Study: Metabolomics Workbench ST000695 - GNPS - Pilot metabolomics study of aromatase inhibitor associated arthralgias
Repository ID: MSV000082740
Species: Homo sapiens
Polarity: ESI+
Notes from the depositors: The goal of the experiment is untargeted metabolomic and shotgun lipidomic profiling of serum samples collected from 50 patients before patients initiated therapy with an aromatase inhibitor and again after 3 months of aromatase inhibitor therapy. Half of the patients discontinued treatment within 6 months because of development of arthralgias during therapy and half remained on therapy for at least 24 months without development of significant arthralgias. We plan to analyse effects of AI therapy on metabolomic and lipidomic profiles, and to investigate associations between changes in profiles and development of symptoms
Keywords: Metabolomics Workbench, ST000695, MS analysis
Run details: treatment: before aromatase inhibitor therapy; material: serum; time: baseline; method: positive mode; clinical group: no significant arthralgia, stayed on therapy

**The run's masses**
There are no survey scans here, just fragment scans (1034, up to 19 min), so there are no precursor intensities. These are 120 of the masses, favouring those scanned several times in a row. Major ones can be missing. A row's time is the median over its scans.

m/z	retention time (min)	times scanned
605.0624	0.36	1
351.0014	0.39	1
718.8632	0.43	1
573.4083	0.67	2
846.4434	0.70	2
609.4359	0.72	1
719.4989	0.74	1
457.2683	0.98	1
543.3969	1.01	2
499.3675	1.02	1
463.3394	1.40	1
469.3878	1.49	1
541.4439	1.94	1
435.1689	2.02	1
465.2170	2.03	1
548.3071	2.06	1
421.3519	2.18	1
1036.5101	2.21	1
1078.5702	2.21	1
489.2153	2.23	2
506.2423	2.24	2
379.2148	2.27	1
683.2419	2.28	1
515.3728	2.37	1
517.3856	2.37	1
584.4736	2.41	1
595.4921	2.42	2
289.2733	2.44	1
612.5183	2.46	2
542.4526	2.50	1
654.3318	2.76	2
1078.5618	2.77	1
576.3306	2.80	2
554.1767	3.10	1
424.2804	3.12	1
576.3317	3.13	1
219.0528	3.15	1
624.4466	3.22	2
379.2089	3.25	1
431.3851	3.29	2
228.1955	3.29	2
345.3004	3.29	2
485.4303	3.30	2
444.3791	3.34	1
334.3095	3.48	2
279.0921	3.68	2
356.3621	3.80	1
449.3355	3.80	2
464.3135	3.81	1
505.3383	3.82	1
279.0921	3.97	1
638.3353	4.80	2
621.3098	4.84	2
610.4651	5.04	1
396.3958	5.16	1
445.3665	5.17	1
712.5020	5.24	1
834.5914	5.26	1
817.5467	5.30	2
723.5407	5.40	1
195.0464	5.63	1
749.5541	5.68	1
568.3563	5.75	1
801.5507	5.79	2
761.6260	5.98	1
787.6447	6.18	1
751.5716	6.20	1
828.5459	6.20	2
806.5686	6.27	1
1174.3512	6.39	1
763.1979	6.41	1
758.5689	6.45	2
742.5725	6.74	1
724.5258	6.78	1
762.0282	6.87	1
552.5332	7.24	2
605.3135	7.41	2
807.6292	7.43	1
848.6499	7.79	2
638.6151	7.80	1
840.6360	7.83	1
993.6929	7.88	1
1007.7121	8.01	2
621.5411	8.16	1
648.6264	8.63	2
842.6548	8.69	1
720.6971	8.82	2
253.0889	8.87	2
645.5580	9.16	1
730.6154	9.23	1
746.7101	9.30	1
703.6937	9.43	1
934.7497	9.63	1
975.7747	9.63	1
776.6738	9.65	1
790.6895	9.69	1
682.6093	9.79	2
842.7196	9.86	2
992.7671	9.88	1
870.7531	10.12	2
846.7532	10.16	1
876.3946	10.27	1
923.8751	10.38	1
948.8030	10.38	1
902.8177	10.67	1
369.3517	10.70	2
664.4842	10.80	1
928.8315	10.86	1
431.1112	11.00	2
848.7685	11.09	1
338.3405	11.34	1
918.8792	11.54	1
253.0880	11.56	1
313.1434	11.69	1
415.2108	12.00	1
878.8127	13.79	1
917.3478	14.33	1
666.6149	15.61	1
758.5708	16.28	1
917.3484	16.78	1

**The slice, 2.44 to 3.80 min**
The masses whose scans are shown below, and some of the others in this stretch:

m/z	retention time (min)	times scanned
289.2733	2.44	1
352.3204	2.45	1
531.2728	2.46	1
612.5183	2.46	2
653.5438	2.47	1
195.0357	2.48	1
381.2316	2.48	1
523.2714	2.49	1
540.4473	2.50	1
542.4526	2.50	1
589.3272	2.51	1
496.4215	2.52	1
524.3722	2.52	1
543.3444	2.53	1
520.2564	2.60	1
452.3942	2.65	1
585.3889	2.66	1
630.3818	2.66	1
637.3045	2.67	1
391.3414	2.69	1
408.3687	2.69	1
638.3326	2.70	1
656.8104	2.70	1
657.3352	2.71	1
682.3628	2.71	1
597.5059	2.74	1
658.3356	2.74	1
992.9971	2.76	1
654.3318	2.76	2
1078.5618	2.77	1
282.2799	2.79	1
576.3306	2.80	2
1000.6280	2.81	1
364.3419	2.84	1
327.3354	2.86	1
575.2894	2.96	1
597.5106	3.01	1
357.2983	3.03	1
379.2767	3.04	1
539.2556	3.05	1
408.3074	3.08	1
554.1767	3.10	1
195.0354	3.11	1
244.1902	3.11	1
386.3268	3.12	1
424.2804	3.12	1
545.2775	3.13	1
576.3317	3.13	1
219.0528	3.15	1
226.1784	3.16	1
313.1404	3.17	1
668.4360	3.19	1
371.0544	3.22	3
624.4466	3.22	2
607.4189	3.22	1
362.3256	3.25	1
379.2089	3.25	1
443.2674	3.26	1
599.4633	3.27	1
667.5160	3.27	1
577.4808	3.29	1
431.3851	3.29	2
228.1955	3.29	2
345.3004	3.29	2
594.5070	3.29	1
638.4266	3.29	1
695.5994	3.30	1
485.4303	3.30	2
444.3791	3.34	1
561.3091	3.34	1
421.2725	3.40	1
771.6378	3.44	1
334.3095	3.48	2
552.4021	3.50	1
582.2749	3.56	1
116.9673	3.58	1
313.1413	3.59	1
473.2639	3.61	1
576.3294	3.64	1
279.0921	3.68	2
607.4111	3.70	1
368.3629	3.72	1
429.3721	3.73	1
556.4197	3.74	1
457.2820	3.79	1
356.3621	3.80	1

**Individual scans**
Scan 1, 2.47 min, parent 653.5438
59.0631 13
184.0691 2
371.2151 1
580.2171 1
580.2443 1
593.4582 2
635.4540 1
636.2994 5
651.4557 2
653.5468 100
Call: Tentative composition C38H73N2O6+. Another ion of the same compound would help confirm this.

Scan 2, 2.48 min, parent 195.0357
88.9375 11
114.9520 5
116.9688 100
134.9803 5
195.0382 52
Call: Reads as inorganic or metal-containing ion. Confidence 0.80.

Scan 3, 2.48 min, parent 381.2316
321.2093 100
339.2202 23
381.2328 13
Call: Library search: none. No confident formula. Neutral losses: C2H2O to 339.2202, C2H4O2 to 321.2093.

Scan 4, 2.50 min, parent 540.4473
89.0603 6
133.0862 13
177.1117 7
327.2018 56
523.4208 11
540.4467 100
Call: C28H62NO8+; most likely C28H58O8 as [M+NH4]+. No structure assigned. Confidence 0.87.
Candidates for C28H58O8 [M+NH4]+, with the chance of each: CCCCCCCCCCCCCCOCCOCCOCCOCCOCCOCCOCCO (26%) | CCCCCCCCCCCCC(C)OCCOCCOCCOCCOCCOCCOCCO (in silico) (6%) | other (68%)
Peak assignments: 327.2018 C14H31O8+ | 523.4208 C28H59O8+ (loss of NH3) | 540.4467 C28H62NO8+ (precursor)

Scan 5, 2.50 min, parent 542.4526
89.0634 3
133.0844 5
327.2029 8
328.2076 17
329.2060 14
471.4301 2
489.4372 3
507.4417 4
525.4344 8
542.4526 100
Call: Tentative composition C28H62NO8+. The selected precursor is its M+2 isotope peak.

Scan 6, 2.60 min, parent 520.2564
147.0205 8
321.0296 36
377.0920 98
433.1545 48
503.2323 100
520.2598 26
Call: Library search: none. Ranked ion formulas (unconfirmed): C28H39KN3O4+ 0.84. Top candidate: [M+K]+ of C28H39N3O4. Assuming C28H39KN3O4+: fragments: 503.2323 C28H36KN2O4+, 433.1545 C23H26KN2O4+, 377.0920 C19H18KN2O4+, 321.0296 C15H10KN2O4+, 147.0205 C7H8KO+. Neutral losses: NH3 to 503.2323.

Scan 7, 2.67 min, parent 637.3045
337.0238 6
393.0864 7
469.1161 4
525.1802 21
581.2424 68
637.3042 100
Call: Tentative composition C33H51O8P2+. Another ion of the same compound would help confirm this. Confidence 0.76.
Peak assignments: 393.0864 C15H23O8P2+ | 469.1161 C21H27O8P2+ | 525.1802 C25H35O8P2+ | 581.2424 C29H43O8P2+ (loss of C4H8) | 637.3042 C33H51O8P2+ (precursor)

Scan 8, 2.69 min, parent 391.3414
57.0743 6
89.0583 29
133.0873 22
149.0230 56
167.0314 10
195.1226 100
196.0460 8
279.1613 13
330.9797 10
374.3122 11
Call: C22H47O5+; most likely C22H46O5 as [M+H]+. No structure assigned. Confidence 0.90.
Candidates for C22H46O5 [M+H]+, with the chance of each: 2-[2-[2-(2-tetradecoxyethoxy)ethoxy]ethoxy]ethanol, CCCCCCCCCCCCCCOCCOCCOCCOCCO (38%) | CCCCCCCCCCCCC(C)OCCOCCOCCOCCO (in silico) (3%) | other (59%)
Peak assignments: 195.1226 C8H19O5+

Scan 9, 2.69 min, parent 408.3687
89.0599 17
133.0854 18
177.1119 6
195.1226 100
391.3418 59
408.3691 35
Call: Elutes with scan 8, and the two masses fit one molecule, C22H46O5, as [M+H]+ there and [M+NH4]+ here. [M+NH4]+ of C22H46O5; a weak lead is 2-[2-[2-(2-tetradecoxyethoxy)ethoxy]ethoxy]ethanol, CCCCCCCCCCCCCCOCCOCCOCCOCCO or something close to it. Confidence 0.51.
Peak assignments: 195.1226 C8H19O5+ | 391.3418 C22H47O5+ (loss of NH3) | 408.3691 C22H50NO5+ (precursor)

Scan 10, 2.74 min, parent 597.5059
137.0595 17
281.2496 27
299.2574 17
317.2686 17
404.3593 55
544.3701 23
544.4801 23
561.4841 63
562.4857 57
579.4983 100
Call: Tentative composition C36H69O6+. Another ion of the same compound would help confirm this. Confidence 0.60.
Peak assignments: 137.0595 C8H9O2+ | 281.2496 C18H33O2+ | 299.2574 C18H35O3+ | 317.2686 C18H37O4+ | 561.4841 C36H65O4+ (loss of 2 H2O) | 579.4983 C36H67O5+ (loss of H2O)

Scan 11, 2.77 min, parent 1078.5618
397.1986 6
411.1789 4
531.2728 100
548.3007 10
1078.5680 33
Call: Tentative composition C66H80NO12+. Another ion of the same compound would help confirm this. Some main peaks are unassigned, so the spectrum may be mixed.

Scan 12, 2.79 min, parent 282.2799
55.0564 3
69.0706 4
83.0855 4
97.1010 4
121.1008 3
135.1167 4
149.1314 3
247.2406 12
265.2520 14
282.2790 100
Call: A weak lead: FA 18:1 amide, C18H35NO, [M+H]+. Confidence 0.54.
Peak assignments: 69.0706 C5H9+ | 83.0855 C6H11+ | 97.1010 C7H13+ | 121.1008 C9H13+ | 135.1167 C10H15+ | 149.1314 C11H17+ | 247.2406 C18H31+ (loss of H2O + NH3) | 265.2520 C18H33O+ (loss of NH3) | 282.2790 C18H36NO+ (precursor)

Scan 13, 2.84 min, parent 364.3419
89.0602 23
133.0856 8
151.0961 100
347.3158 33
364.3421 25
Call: [M+NH4]+ of C20H42O4; probably 2-[2-(2-tetradecoxyethoxy)ethoxy]ethanol, CCCCCCCCCCCCCCOCCOCCOCCO or a near isomer. Confidence 0.72. Likely class: Organooxygen compounds.
Peak assignments: 151.0961 C6H15O4+ | 347.3158 C20H43O4+ (loss of NH3) | 364.3421 C20H46NO4+ (precursor)

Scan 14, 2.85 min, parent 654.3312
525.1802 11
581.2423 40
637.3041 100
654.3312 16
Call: Tentative composition C33H54NO8P2+. Confidence 0.51.
Candidates for C33H50O8P2 [M+NH4]+, with the chance of each: CC(C)(C)c1ccc(OP2(=O)OCC3(CO2)COP(=O)(Oc2ccc(C(C)(C)C)cc2C(C)(C)C)OC3)c(C(C)(C)C)c1 (38%) | other (62%)
Peak assignments: 525.1802 C25H35O8P2+ | 581.2423 C29H43O8P2+ (loss of C4H11N) | 637.3041 C33H51O8P2+ (loss of NH3) | 654.3312 C33H54NO8P2+ (precursor)

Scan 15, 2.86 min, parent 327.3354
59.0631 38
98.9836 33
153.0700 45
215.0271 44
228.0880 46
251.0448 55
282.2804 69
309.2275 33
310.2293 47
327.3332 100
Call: Tentative composition C20H43N2O+. This spectrum alone may not be enough to confirm it.

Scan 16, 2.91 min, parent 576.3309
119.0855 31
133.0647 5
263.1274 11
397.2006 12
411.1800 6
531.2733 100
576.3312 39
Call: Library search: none. Ranked ion formulas (unconfirmed): C35H46NO6+ 0.17; C28H51NO9P+ 0.11. Neutral losses: C2H7N to 531.2733. By mass alone: 119.0855 C9H11+.

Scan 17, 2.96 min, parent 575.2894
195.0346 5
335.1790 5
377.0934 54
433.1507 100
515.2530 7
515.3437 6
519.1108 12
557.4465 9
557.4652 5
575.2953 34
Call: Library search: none. Ranked ion formulas (unconfirmed): C35H38F3N2O2+ 0.97. Top candidate: [M+H]+ of C35H37F3N2O2. Assuming C35H38F3N2O2+: peaks explained: 433.1507 C26H20F3N2O+, 377.0934 C22H12F3N2O+.

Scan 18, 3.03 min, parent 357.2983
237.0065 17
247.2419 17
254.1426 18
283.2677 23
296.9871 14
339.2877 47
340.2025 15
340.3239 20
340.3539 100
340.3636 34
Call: Tentative composition C21H41O4+.

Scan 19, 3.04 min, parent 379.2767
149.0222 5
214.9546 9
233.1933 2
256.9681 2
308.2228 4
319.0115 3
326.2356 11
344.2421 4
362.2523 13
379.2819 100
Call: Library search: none. No confident formula. Neutral losses: NH3 to 362.2523, H2O + NH3 to 344.2421.

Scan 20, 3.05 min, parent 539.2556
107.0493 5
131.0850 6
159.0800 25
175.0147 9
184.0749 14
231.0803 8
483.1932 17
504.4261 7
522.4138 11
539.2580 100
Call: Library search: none. No confident formula. Neutral losses: C4H8 to 483.1932.

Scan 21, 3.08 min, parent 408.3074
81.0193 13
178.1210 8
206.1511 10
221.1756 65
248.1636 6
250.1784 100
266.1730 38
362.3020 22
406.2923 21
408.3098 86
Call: Tentative composition C24H42NO4+. A better scan would help confirm this. Confidence 0.66.
Peak assignments: 221.1756 C11H25O4+ | 248.1636 C15H22NO2+ | 250.1784 C15H24NO2+ | 266.1730 C15H24NO3+ | 408.3098 C24H42NO4+ (precursor)

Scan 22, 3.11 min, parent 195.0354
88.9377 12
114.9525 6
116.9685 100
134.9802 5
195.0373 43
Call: Reads as inorganic or metal-containing ion. Confidence 0.80.

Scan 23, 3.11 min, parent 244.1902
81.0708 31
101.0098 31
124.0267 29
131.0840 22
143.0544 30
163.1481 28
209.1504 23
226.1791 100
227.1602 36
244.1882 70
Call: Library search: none. No confident formula. Neutral losses: H2O to 226.1791. By mass alone: 81.0708 C6H9+.

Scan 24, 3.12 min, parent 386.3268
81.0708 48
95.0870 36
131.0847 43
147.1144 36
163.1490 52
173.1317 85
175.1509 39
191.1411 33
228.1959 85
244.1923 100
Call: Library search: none. Ranked ion formulas (unconfirmed): C22H44NO4+ 0.64. Assuming C22H44NO4+: fragment formulas: 244.1923 C13H26NO3+, 228.1959 C13H26NO2+, 173.1317 C13H17+, 163.1490 C12H19+, 131.0847 C10H11+, 95.0870 C7H11+, 81.0708 C6H9+.

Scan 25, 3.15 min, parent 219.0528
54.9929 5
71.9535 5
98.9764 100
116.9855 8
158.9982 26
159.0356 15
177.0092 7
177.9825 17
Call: Reads as metal adduct ion. Confidence 0.60.

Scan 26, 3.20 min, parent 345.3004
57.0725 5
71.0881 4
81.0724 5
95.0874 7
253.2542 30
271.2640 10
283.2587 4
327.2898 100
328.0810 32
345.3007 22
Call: C20H41O4+; most likely C20H40O4 as [M+H]+. No structure assigned. A better scan would help confirm this. Confidence 0.87.
Peak assignments: 253.2542 C17H33O+ (loss of C3H8O3) | 271.2640 C17H35O2+ (loss of C3H6O2) | 327.2898 C20H39O3+ (loss of H2O) | 345.3007 C20H41O4+ (precursor)

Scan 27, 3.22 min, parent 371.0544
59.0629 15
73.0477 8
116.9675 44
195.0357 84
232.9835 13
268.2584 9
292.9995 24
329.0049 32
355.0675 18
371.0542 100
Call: Reads as metal adduct ion. A better scan would help confirm this. Confidence 0.76.

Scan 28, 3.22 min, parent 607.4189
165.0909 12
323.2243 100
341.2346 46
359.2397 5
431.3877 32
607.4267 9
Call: Tentative composition C35H59O8+. Another ion of the same compound would help confirm this. Confidence 0.76.
Peak assignments: 165.0909 C10H13O2+ | 323.2243 C19H31O4+ | 341.2346 C19H33O5+ | 431.3877 C29H51O2+ | 607.4267 C35H59O8+ (precursor)

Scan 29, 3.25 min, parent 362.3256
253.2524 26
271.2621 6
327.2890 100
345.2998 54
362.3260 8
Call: Comes out with scan 26, and together they fit one molecule, C20H40O4, as [M+H]+ there and [M+NH4]+ here. Likely the lipid MG 17:0 (C20H40O4, [M+NH4]+). Confidence 0.83.
Peak assignments: 253.2524 C17H33O+ | 271.2621 C17H35O2+ (loss of C3H9NO2) | 327.2890 C20H39O3+ (loss of H2O + NH3) | 345.2998 C20H41O4+ (loss of NH3) | 362.3260 C20H44NO4+ (precursor)

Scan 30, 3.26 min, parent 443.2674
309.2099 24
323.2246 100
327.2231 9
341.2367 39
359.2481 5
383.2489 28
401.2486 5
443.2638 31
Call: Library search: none. Ranked ion formulas (unconfirmed): C21H39N4O4S+ 0.10. Neutral losses: C2H4O2 to 383.2489.

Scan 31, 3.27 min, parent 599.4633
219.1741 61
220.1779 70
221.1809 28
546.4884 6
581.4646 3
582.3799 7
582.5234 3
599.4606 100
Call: Tentative composition C36H64NaO5+. Another ion of the same compound would help confirm this.

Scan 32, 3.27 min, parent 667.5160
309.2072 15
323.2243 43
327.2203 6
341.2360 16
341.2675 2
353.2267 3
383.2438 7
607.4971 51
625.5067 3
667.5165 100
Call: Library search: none. Ranked ion formulas (unconfirmed): C38H72N2O5P+ 0.09. Neutral losses: C2H4O2 to 607.4971.

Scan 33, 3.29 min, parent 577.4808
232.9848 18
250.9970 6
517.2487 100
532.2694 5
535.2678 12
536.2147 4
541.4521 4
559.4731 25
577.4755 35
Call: Tentative composition C36H65O5+. Another ion of the same compound would help confirm this. Some main peaks are unassigned, so the spectrum may be mixed.

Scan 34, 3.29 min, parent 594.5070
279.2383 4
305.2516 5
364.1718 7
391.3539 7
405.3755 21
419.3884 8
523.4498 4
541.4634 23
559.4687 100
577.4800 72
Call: C36H68NO5+; most likely C36H64O5 as [M+NH4]+. No structure assigned. Confidence 0.85.
Peak assignments: 405.3755 C27H49O2+ | 419.3884 C28H51O2+ | 523.4498 C36H59O2+ | 541.4634 C36H61O3+ (loss of 2 H2O + NH3) | 559.4687 C36H63O4+ (loss of H2O + NH3) | 577.4800 C36H65O5+ (loss of NH3)

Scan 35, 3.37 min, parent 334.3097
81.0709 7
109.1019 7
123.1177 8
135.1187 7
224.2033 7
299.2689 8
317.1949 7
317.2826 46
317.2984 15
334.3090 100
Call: Tentative composition C22H40NO+. Confidence 0.80.
Candidates for C22H39NO [M+H]+, with the chance of each: 2-(2-methylpropyl)octadeca-2,4,12-trienamide, CCCCCC=CCCCCCCC=CC=C(CC(C)C)C(N)=O (6%) | other (94%)
Peak assignments: 81.0709 C6H9+ | 109.1019 C8H13+ | 123.1177 C9H15+ | 317.2826 C22H37O+ (loss of NH3) | 334.3090 C22H40NO+ (precursor)

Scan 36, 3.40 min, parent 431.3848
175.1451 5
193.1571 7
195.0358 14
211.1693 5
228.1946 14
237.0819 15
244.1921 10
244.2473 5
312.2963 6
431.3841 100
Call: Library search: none. No confident formula.

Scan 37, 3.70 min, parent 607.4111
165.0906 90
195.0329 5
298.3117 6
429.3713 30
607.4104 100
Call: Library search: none. Ranked ion formulas (unconfirmed): C37H55N2O5+ 0.25.

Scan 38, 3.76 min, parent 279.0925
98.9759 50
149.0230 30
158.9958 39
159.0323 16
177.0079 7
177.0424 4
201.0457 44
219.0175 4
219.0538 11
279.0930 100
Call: Composition C18H16OP+; not identified further. Some main peaks are unassigned, so the spectrum may be mixed.

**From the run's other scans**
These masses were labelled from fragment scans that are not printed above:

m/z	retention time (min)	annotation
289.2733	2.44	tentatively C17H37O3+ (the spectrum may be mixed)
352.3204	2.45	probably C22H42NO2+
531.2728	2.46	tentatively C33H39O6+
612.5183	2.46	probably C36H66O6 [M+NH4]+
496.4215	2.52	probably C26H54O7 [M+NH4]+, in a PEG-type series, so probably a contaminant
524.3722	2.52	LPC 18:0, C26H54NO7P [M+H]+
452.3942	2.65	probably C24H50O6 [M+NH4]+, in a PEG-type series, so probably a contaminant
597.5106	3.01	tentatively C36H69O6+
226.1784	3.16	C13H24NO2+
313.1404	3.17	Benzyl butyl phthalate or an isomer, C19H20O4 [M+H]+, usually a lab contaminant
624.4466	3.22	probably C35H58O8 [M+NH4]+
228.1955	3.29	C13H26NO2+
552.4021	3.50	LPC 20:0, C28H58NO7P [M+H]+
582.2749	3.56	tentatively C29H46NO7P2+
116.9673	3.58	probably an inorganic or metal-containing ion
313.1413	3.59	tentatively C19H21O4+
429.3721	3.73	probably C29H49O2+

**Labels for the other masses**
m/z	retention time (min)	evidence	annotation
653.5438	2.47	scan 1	tentatively C38H73N2O6+
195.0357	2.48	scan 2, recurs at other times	probably an inorganic or metal-containing ion (perhaps background, or a peak's tail)
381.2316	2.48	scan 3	unassigned
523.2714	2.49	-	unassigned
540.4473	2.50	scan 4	probably C28H58O8 [M+NH4]+, in a PEG-type series, so probably a contaminant
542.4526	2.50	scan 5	perhaps an isotope peak of C28H62NO8+
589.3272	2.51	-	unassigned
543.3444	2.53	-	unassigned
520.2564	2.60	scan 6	unassigned
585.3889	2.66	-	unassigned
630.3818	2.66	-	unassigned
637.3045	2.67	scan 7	tentatively C33H51O8P2+
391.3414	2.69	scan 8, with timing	probably [M+H]+ of the molecule that gives 408.3687 (C22H46O5), usually a lab contaminant
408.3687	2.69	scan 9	tentatively 2-[2-[2-(2-tetradecoxyethoxy)ethoxy]ethoxy]ethanol or an isomer, C22H46O5 [M+NH4]+, usually a lab contaminant
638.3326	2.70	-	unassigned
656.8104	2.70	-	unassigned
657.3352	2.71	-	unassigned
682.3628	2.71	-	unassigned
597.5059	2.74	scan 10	tentatively C36H69O6+
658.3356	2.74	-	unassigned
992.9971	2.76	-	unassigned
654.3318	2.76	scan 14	tentatively C33H54NO8P2+
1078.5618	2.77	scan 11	tentatively C66H80NO12+ (the spectrum may be mixed)
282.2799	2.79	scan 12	tentatively FA 18:1 amide, C18H35NO [M+H]+, usually a lab contaminant
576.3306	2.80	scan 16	unassigned
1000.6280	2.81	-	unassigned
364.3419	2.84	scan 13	likely 2-[2-(2-tetradecoxyethoxy)ethoxy]ethanol or an isomer, C20H42O4 [M+NH4]+, usually a lab contaminant
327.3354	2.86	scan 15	tentatively C20H43N2O+
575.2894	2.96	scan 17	unassigned
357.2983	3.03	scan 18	tentatively C21H41O4+
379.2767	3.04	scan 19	unassigned
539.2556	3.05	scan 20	unassigned
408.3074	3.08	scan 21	tentatively C24H42NO4+
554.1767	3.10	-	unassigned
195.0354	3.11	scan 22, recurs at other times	probably an inorganic or metal-containing ion (perhaps background, or a peak's tail)
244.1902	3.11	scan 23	unassigned
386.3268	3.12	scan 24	unassigned
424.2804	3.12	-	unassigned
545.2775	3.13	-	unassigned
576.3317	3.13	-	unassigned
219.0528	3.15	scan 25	probably a metal adduct ion
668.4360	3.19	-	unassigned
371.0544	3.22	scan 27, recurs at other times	probably a metal adduct ion (perhaps background, or a peak's tail)
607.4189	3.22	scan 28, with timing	probably [M+H]+ of the molecule that gives 624.4466 (C35H58O8)
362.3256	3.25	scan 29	likely MG 17:0, C20H40O4 [M+NH4]+
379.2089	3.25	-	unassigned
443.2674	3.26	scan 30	unassigned
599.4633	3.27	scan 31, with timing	probably [M+Na]+ of the molecule that gives 594.5070 (C36H64O5)
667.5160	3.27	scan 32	unassigned
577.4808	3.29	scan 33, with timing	probably [M+H]+ of the molecule that gives 594.5070 (C36H64O5)
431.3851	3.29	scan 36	unassigned
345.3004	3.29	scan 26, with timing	probably [M+H]+ of the molecule that gives 362.3256 (likely MG 17:0)
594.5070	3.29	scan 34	probably C36H64O5 [M+NH4]+
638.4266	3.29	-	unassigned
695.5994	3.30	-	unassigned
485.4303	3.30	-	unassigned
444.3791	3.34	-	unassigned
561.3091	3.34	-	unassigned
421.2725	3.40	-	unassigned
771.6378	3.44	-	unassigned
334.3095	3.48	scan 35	tentatively C22H40NO+
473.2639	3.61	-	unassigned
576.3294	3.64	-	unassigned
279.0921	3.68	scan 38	probably C18H16OP+ (the spectrum may be mixed)
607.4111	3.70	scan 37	unassigned
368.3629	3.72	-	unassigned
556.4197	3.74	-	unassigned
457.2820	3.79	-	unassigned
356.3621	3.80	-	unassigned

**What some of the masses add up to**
- At 2.69 min, 2 masses probably come from one molecule, tentatively 2-[2-[2-(2-tetradecoxyethoxy)ethoxy]ethoxy]ethanol or an isomer (C22H46O5), usually a lab contaminant: 408.3687 [M+NH4]+ and 391.3414 [M+H]+.
- At 3.22 min, 2 masses probably come from one molecule, C35H58O8: 624.4466 [M+NH4]+ and 607.4189 [M+H]+.
- At 3.25 min, 2 masses probably come from one molecule, likely MG 17:0 (C20H40O4): 362.3256 [M+NH4]+ and 345.3004 [M+H]+.
- At 3.29 min, 3 masses probably come from one molecule, C36H64O5: 594.5070 [M+NH4]+, 577.4808 [M+H]+ and 599.4633 [M+Na]+.